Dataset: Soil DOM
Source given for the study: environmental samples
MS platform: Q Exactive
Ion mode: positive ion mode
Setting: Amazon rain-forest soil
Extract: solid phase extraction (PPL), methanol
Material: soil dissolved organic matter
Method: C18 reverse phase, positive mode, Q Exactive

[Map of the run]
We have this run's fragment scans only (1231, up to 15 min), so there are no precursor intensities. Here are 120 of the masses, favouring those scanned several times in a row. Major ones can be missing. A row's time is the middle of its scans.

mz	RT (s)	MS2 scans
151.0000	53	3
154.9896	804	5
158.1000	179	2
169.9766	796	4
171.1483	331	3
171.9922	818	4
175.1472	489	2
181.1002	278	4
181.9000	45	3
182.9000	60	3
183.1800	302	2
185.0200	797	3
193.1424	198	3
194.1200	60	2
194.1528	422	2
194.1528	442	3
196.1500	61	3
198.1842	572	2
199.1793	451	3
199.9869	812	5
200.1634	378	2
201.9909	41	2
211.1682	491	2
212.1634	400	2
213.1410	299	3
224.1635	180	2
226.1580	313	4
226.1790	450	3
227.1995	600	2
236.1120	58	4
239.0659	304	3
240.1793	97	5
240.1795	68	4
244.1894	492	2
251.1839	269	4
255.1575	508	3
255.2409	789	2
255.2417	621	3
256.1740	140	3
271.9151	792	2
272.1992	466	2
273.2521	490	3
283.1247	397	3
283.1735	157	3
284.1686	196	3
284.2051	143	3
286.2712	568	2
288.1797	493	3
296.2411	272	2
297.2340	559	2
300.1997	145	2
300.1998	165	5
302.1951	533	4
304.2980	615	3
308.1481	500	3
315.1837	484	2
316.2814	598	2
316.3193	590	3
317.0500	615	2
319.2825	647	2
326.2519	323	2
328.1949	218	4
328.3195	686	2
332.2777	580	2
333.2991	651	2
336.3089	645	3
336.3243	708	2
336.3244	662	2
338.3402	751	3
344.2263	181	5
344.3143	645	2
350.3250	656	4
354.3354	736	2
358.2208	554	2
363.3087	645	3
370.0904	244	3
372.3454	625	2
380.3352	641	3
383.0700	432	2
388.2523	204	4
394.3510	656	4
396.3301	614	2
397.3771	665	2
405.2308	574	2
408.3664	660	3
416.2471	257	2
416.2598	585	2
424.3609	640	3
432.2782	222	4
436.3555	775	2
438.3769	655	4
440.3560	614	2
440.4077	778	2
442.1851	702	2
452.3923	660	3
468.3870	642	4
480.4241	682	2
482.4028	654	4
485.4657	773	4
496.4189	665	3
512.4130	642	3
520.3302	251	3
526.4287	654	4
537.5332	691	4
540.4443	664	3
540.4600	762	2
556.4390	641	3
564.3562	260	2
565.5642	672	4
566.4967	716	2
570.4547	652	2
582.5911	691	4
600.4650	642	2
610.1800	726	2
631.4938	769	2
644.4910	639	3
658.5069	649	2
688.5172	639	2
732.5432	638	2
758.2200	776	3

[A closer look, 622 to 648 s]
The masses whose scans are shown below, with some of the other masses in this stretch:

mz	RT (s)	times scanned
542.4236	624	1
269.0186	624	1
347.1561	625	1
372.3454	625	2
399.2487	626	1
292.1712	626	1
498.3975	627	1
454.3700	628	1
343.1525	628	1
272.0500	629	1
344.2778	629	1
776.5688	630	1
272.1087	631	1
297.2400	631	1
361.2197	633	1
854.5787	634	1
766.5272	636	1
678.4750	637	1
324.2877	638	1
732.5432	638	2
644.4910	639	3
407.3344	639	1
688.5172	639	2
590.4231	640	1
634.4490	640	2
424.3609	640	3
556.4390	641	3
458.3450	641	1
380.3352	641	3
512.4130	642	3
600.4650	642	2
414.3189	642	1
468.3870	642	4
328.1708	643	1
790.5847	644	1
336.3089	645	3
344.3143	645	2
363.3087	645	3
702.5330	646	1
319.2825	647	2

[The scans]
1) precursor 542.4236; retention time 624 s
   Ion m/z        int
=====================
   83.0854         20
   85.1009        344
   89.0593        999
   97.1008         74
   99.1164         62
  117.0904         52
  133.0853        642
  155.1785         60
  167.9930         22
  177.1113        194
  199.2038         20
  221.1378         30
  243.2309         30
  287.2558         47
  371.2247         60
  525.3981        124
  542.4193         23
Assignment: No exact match. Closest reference: Polidocanol, CCCCCCCCCCCCOCCOCCOCCOCCOCCOCCOCCOCCOCCO ([M+NH4]+ 600.4681), shifted by -58.0419 (-C3H6O). That gives C27H56O9 ([M+NH4]+). The scaffold is a hypothesis.
Fragment ions: m/z 542.4193 C27H60NO9+ precursor; m/z 525.3981 C27H57O9+ (NH3 lost); m/z 243.2309 C15H31O2+; m/z 221.1378 C10H21O5+; m/z 199.2038 C13H27O+; m/z 177.1113 C8H17O4+; m/z 155.1785 C11H23+; m/z 133.0853 C6H13O3+; m/z 117.0904 C6H13O2+; m/z 99.1164 C7H15+; m/z 97.1008 C7H13+; m/z 89.0593 C4H9O2+; m/z 85.1009 C6H13+; m/z 83.0854 C6H11+

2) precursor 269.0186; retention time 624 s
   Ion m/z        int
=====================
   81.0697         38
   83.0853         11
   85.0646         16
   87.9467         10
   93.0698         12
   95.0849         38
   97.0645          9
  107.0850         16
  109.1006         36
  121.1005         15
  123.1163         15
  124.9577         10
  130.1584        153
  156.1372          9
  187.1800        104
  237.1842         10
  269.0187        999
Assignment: Unknown.

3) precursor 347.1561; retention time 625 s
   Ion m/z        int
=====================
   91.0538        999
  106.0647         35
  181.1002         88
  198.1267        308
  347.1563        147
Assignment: Likely formula C22H22N2S ([M+H]+, ion C22H23N2S+). Estimated probability 0.99. Likely class: Benzene and substituted derivatives.
Fragment ions: m/z 347.1563 C22H23N2S+ precursor; m/z 198.1267 C14H16N+; m/z 181.1002 C14H13+; m/z 91.0538 C7H7+
Structure candidates for C22H22N2S [M+H]+, most likely first: 1,1,3-tribenzylthiourea, S=C(NCc1ccccc1)N(Cc1ccccc1)Cc1ccccc1: 0.26; none of these: 0.74

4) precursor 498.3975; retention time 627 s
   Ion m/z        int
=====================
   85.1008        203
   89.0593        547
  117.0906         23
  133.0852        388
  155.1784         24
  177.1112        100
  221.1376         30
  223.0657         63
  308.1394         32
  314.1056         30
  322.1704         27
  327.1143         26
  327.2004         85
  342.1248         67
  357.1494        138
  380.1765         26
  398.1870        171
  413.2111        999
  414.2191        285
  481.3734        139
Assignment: Best ion formula, uncertain: C25H56NO8+.

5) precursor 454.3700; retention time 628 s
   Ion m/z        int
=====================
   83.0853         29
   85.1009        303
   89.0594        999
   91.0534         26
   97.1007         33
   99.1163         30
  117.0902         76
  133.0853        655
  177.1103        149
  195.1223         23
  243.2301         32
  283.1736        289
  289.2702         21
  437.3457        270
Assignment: Tentatively CCCCCCCCCCCOCCOCCOCCOCCOCCOCCO or a related isomer (C23H48O7, [M+NH4]+). Estimated probability 0.66. Likely class: Organooxygen compounds.
Fragment ions: m/z 437.3457 C23H49O7+ (NH3 lost); m/z 283.1736 C12H27O7+; m/z 133.0853 C6H13O3+; m/z 117.0902 C6H13O2+; m/z 89.0594 C4H9O2+; m/z 85.1009 C6H13+

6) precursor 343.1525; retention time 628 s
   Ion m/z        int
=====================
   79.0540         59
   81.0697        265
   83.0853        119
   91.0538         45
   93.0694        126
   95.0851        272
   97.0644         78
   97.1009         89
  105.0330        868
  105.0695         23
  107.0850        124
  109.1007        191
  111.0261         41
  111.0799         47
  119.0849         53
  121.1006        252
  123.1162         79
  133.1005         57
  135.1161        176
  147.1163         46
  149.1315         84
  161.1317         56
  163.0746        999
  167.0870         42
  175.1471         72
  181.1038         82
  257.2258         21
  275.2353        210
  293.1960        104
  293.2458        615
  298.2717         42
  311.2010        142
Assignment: Ion formula C20H23O5+; adduct and structure open. Estimated probability 0.96. Likely class: Benzene and substituted derivatives. May be an in-source fragment.
Fragment ions: m/z 175.1471 C13H19+; m/z 163.0746 C10H11O2+; m/z 161.1317 C12H17+; m/z 149.1315 C11H17+; m/z 147.1163 C11H15+; m/z 135.1161 C10H15+; m/z 133.1005 C10H13+; m/z 123.1162 C9H15+; m/z 121.1006 C9H13+; m/z 119.0849 C9H11+; m/z 111.0799 C7H11O+; m/z 109.1007 C8H13+; m/z 107.0850 C8H11+; m/z 105.0330 C7H5O+; m/z 97.1009 C7H13+; m/z 97.0644 C6H9O+; m/z 95.0851 C7H11+; m/z 93.0694 C7H9+; m/z 91.0538 C7H7+; m/z 83.0853 C6H11+; m/z 81.0697 C6H9+; m/z 79.0540 C6H7+

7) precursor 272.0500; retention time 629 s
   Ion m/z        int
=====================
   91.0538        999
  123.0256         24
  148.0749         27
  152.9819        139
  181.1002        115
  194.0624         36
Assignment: Low-mass fragments fit 91.0538 C7H7+. Formula candidates: C10H14N3O2S2+ 0.11.

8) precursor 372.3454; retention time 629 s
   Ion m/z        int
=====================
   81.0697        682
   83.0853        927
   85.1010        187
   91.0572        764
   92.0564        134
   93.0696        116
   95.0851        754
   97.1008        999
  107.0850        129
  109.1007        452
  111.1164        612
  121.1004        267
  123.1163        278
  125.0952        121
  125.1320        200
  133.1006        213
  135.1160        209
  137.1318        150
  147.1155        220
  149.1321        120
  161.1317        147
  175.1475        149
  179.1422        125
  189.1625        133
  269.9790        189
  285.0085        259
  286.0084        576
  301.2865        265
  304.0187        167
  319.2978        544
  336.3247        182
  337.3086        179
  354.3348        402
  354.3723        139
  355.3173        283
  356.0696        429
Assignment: Ion formula C22H46NO3+; adduct and structure open. Estimated probability 1.00.
Fragment ions: m/z 354.3348 C22H44NO2+ (H2O lost); m/z 337.3086 C22H41O2+ (H2O + NH3 lost); m/z 336.3247 C22H42NO+ (2 H2O lost); m/z 319.2978 C22H39O+ (2 H2O + NH3 lost); m/z 301.2865 C22H37+; m/z 189.1625 C14H21+; m/z 179.1422 C12H19O+; m/z 175.1475 C13H19+; m/z 161.1317 C12H17+; m/z 149.1321 C11H17+; m/z 147.1155 C11H15+; m/z 137.1318 C10H17+; m/z 135.1160 C10H15+; m/z 133.1006 C10H13+; m/z 125.1320 C9H17+; m/z 125.0952 C8H13O+; m/z 123.1163 C9H15+; m/z 121.1004 C9H13+; m/z 111.1164 C8H15+; m/z 109.1007 C8H13+; m/z 107.0850 C8H11+; m/z 97.1008 C7H13+; m/z 95.0851 C7H11+; m/z 93.0696 C7H9+; m/z 85.1010 C6H13+; m/z 83.0853 C6H11+; m/z 81.0697 C6H9+

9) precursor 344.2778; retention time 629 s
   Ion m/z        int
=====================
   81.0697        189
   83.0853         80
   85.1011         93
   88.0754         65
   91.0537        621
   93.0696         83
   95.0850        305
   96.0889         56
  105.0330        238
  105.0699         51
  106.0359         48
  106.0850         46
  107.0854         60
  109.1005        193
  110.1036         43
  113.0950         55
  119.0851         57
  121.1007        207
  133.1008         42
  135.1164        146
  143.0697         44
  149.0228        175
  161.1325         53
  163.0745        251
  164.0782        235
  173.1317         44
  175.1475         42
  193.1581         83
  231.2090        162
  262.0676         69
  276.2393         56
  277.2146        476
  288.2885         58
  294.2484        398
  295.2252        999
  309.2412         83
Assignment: Likely formula C19H34O4 ([M+NH4]+, ion C19H38NO4+). Estimated probability 0.92.
Fragment ions: m/z 309.2412 C19H33O3+ (H2O + NH3 lost); m/z 295.2252 C18H31O3+; m/z 288.2885 C17H38NO2+ (C2O2 lost); m/z 277.2146 C18H29O2+; m/z 231.2090 C17H27+; m/z 175.1475 C13H19+; m/z 173.1317 C13H17+; m/z 163.0745 C10H11O2+; m/z 161.1325 C12H17+; m/z 143.0697 C7H11O3+; m/z 135.1164 C10H15+; m/z 133.1008 C10H13+; m/z 121.1007 C9H13+; m/z 119.0851 C9H11+; m/z 113.0950 C7H13O+; m/z 109.1005 C8H13+; m/z 107.0854 C8H11+; m/z 105.0699 C8H9+; m/z 105.0330 C7H5O+; m/z 95.0850 C7H11+; m/z 93.0696 C7H9+; m/z 91.0537 C7H7+; m/z 85.1011 C6H13+; m/z 83.0853 C6H11+; m/z 81.0697 C6H9+

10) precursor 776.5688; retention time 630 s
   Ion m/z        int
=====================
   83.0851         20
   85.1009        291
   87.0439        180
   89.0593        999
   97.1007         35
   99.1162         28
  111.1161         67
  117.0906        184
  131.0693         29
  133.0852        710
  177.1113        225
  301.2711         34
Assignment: Likely formula C38H78O14 ([M+NH4]+, ion C38H82NO14+). Estimated probability 0.91. Likely class: Organooxygen compounds.
Fragment ions: m/z 177.1113 C8H17O4+; m/z 133.0852 C6H13O3+; m/z 117.0906 C6H13O2+; m/z 111.1161 C8H15+; m/z 89.0593 C4H9O2+; m/z 87.0439 C4H7O2+; m/z 85.1009 C6H13+

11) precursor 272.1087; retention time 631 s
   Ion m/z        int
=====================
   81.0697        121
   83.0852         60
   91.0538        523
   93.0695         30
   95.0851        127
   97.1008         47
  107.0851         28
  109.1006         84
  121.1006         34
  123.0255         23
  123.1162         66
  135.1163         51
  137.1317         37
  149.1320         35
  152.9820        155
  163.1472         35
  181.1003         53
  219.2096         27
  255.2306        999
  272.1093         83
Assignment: Ion formula C16H18NOS+; adduct and structure open. Much of the strong signal is not assigned to this ion.

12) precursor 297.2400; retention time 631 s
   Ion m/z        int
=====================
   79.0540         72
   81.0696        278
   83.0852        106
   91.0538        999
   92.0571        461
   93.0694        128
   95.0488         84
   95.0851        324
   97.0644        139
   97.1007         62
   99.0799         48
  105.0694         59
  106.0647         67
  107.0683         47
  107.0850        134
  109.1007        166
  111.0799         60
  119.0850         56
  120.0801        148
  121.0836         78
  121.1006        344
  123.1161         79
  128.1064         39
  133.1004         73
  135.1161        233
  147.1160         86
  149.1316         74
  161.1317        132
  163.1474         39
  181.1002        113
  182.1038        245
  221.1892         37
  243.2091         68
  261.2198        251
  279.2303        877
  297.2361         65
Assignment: Neutral losses: H2O to 279.2303, 2 H2O to 261.2198. Low-mass fragments fit 149.1316 C11H17+, 135.1161 C10H15+, 123.1161 C9H15+, 121.1006 C9H13+, 111.0799 C7H11O+, 109.1007 C8H13+, 107.0850 C8H11+, 97.1007 C7H13+, 97.0644 C6H9O+, 95.0851 C7H11+, 95.0488 C6H7O+, 93.0694 C7H9+, 91.0538 C7H7+, 83.0852 C6H11+, 81.0696 C6H9+, 79.0540 C6H7+.

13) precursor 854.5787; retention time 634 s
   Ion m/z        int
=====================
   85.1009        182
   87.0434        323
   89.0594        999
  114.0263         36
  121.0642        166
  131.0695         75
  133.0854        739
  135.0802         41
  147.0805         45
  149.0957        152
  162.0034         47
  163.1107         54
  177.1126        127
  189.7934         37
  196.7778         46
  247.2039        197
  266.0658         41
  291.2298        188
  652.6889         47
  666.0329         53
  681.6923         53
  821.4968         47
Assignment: Tentatively CCCCCCCCCc1ccc(OCCOCCOCCOCCOCCOCCOCCOCCOCCOCCOCCOCCOCCOCCO)cc1 or a related isomer (C43H80O15, [M+NH4]+). Estimated probability 0.52.
Fragment ions: m/z 291.2298 C19H31O2+; m/z 266.0658 C12H12NO6+; m/z 247.2039 C17H27O+; m/z 163.1107 C11H15O+; m/z 162.0034 C4H4NO6+; m/z 149.0957 C10H13O+; m/z 147.0805 C10H11O+; m/z 135.0802 C9H11O+; m/z 133.0854 C6H13O3+; m/z 131.0695 C6H11O3+; m/z 121.0642 C8H9O+; m/z 89.0594 C4H9O2+; m/z 87.0434 C4H7O2+; m/z 85.1009 C6H13+
Structure candidates for C43H80O15 [M+NH4]+, most likely first: CCCCCCCCCc1ccc(OCCOCCOCCOCCOCCOCCOCCOCCOCCOCCOCCOCCOCCOCCO)cc1: 0.33; CCC(C)CCC(CC)c1ccc(OCCOCCOCCOCCOCCOCCOCCOCCOCCOCCOCCOCCOCCOCCO)cc1: 0.06; CCCCCCC(C)(C)c1ccc(OCCOCCOCCOCCOCCOCCOCCOCCOCCOCCOCCOCCOCCOCCO)cc1: 0.04; none of these: 0.57

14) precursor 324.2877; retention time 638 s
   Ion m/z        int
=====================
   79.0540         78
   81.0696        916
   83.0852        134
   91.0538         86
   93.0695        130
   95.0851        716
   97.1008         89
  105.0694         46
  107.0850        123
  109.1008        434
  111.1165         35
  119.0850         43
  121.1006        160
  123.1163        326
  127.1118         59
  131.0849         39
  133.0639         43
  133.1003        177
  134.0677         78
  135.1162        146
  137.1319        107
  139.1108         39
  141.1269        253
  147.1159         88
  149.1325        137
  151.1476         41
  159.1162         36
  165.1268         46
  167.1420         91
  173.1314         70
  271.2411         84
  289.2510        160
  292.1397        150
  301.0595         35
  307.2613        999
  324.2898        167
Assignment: Ion formula C20H38NO2+; adduct and structure open. Estimated probability 1.00.
Fragment ions: m/z 324.2898 C20H38NO2+ precursor; m/z 307.2613 C20H35O2+ (NH3 lost); m/z 289.2510 C20H33O+ (H2O + NH3 lost); m/z 271.2411 C20H31+ (2 H2O + NH3 lost); m/z 173.1314 C13H17+; m/z 167.1420 C11H19O+; m/z 165.1268 C11H17O+; m/z 151.1476 C11H19+; m/z 149.1325 C11H17+; m/z 147.1159 C11H15+; m/z 141.1269 C9H17O+; m/z 137.1319 C10H17+; m/z 135.1162 C10H15+; m/z 133.1003 C10H13+; m/z 133.0639 C9H9O+; m/z 127.1118 C8H15O+; m/z 123.1163 C9H15+; m/z 121.1006 C9H13+; m/z 119.0850 C9H11+; m/z 109.1008 C8H13+; m/z 107.0850 C8H11+; m/z 105.0694 C8H9+; m/z 97.1008 C7H13+; m/z 95.0851 C7H11+; m/z 93.0695 C7H9+; m/z 91.0538 C7H7+; m/z 83.0852 C6H11+; m/z 81.0696 C6H9+; m/z 79.0540 C6H7+

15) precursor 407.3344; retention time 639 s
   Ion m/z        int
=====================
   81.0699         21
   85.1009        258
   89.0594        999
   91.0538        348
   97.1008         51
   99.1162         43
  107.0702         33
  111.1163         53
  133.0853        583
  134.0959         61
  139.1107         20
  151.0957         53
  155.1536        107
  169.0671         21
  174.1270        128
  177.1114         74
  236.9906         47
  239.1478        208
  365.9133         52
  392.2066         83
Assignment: Tentative: Laureth-5 (C22H46O6, [M+H]+), CCCCCCCCCCCCOCCOCCOCCOCCOCCO, or a close isomer. Branching and double-bond position are not determined by this spectrum. Belongs to Organooxygen compounds.
Fragment ions: m/z 239.1478 C10H23O6+; m/z 151.0957 C6H15O4+; m/z 111.1163 C8H15+; m/z 99.1162 C7H15+; m/z 97.1008 C7H13+; m/z 85.1009 C6H13+

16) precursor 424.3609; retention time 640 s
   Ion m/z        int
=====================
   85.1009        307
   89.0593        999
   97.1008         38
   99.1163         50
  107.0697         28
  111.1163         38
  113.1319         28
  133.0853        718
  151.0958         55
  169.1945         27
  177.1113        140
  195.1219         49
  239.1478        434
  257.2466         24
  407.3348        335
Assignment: Appears at about the same time as scan 15, and the two masses fit one molecule, C22H46O6, as [M+H]+ there and [M+NH4]+ here. [M+NH4]+ of C22H46O6; probably Laureth-5, CCCCCCCCCCCCOCCOCCOCCOCCOCCO or a near isomer. Estimated probability 0.82. Likely class: Organooxygen compounds.
Fragment ions: m/z 407.3348 C22H47O6+ (NH3 lost); m/z 239.1478 C10H23O6+; m/z 195.1219 C8H19O5+; m/z 151.0958 C6H15O4+; m/z 99.1163 C7H15+; m/z 85.1009 C6H13+

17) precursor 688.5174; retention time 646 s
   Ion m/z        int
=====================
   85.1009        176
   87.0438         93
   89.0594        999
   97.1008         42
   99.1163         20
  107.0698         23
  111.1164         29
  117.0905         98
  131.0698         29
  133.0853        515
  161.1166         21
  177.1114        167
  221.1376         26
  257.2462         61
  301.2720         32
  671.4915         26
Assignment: Level 3: related to the [M+NH4]+ ion of Polidocanol, CCCCCCCCCCCCOCCOCCOCCOCCOCCOCCOCCOCCOCCO, with +C4H8O2 (+88.0524 Da). That gives C34H70O12 ([M+NH4]+). The formula is firmer than the structure.
Fragment ions: m/z 671.4915 C34H71O12+ (NH3 lost); m/z 301.2720 C18H37O3+; m/z 257.2462 C16H33O2+; m/z 221.1376 C10H21O5+; m/z 177.1114 C8H17O4+; m/z 161.1166 C8H17O3+; m/z 133.0853 C6H13O3+; m/z 131.0698 C6H11O3+; m/z 117.0905 C6H13O2+; m/z 111.1164 C8H15+; m/z 107.0698 C4H11O3+; m/z 99.1163 C7H15+; m/z 97.1008 C7H13+; m/z 89.0594 C4H9O2+; m/z 87.0438 C4H7O2+; m/z 85.1009 C6H13+

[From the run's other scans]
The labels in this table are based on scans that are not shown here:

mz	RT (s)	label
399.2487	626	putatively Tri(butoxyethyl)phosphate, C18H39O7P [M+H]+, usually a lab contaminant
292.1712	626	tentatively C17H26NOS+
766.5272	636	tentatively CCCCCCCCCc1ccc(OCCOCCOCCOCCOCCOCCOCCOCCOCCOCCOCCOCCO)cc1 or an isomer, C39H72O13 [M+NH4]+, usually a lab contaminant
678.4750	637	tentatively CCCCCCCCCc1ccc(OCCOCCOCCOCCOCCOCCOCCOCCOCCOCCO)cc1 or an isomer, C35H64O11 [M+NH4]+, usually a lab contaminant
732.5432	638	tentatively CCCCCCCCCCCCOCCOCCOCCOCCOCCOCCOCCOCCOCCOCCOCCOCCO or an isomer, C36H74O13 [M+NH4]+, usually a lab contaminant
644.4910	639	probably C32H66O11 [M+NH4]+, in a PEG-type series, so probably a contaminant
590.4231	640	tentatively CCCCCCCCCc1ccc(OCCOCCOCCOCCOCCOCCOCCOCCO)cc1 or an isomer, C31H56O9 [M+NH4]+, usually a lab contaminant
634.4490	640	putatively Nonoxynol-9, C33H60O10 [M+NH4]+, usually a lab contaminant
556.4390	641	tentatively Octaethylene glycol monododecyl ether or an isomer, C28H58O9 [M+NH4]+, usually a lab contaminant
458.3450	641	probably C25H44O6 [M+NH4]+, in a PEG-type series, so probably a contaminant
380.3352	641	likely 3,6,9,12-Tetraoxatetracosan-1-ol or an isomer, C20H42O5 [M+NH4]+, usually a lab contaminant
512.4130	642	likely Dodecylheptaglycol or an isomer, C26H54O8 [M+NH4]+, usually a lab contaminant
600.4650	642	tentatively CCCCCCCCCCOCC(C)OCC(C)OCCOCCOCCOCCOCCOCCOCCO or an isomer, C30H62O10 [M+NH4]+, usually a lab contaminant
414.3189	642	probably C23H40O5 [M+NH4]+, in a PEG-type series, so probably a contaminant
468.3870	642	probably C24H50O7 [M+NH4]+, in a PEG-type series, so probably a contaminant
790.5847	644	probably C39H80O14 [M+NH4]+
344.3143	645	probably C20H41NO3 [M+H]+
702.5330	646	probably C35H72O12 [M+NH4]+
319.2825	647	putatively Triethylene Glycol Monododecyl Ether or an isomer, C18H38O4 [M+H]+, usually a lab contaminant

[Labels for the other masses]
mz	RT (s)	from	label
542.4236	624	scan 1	probably C27H56O9 [M+NH4]+
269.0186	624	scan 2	no label
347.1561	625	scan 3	probably C22H22N2S [M+H]+
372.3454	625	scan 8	C22H46NO3+
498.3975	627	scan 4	tentatively C25H56NO8+
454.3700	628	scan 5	tentatively CCCCCCCCCCCOCCOCCOCCOCCOCCOCCO or an isomer, C23H48O7 [M+NH4]+, usually a lab contaminant
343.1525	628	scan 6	C20H23O5+
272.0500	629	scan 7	no label
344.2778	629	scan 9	probably C19H34O4 [M+NH4]+
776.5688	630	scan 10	probably C38H78O14 [M+NH4]+, in a PEG-type series, so probably a contaminant
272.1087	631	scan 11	probably C16H18NOS+ (the spectrum may be mixed)
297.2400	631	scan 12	no label
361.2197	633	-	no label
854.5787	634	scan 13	tentatively CCCCCCCCCc1ccc(OCCOCCOCCOCCOCCOCCOCCOCCOCCOCCOCCOCCOCCOCCO)cc1 or an isomer, C43H80O15 [M+NH4]+, usually a lab contaminant
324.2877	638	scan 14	C20H38NO2+
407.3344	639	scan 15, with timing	probably [M+H]+ of the molecule that gives 424.3609 (likely Laureth-5 or an isomer), usually a lab contaminant
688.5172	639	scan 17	probably C34H70O12 [M+NH4]+, in a PEG-type series, so probably a contaminant
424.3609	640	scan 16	likely Laureth-5 or an isomer, C22H46O6 [M+NH4]+, usually a lab contaminant
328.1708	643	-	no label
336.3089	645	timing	probably [M+NH4]+ of the molecule that gives 319.2825 (putatively Triethylene Glycol Monododecyl Ether or an isomer), usually a lab contaminant
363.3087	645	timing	probably [M+H]+ of the molecule that gives 380.3352 (likely 3,6,9,12-Tetraoxatetracosan-1-ol or an isomer), usually a lab contaminant

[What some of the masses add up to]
- At 640 s, 2 masses probably come from one molecule, likely Laureth-5 or an isomer (C22H46O6), usually a lab contaminant: 424.3609 [M+NH4]+ and 407.3344 [M+H]+.
- At 641 s, 2 masses probably come from one molecule, likely 3,6,9,12-Tetraoxatetracosan-1-ol or an isomer (C20H42O5), usually a lab contaminant: 380.3352 [M+NH4]+ and 363.3087 [M+H]+.
- At 647 s, 2 masses probably come from one molecule, putatively Triethylene Glycol Monododecyl Ether or an isomer (C18H38O4), usually a lab contaminant: 319.2825 [M+H]+ and 336.3089 [M+NH4]+.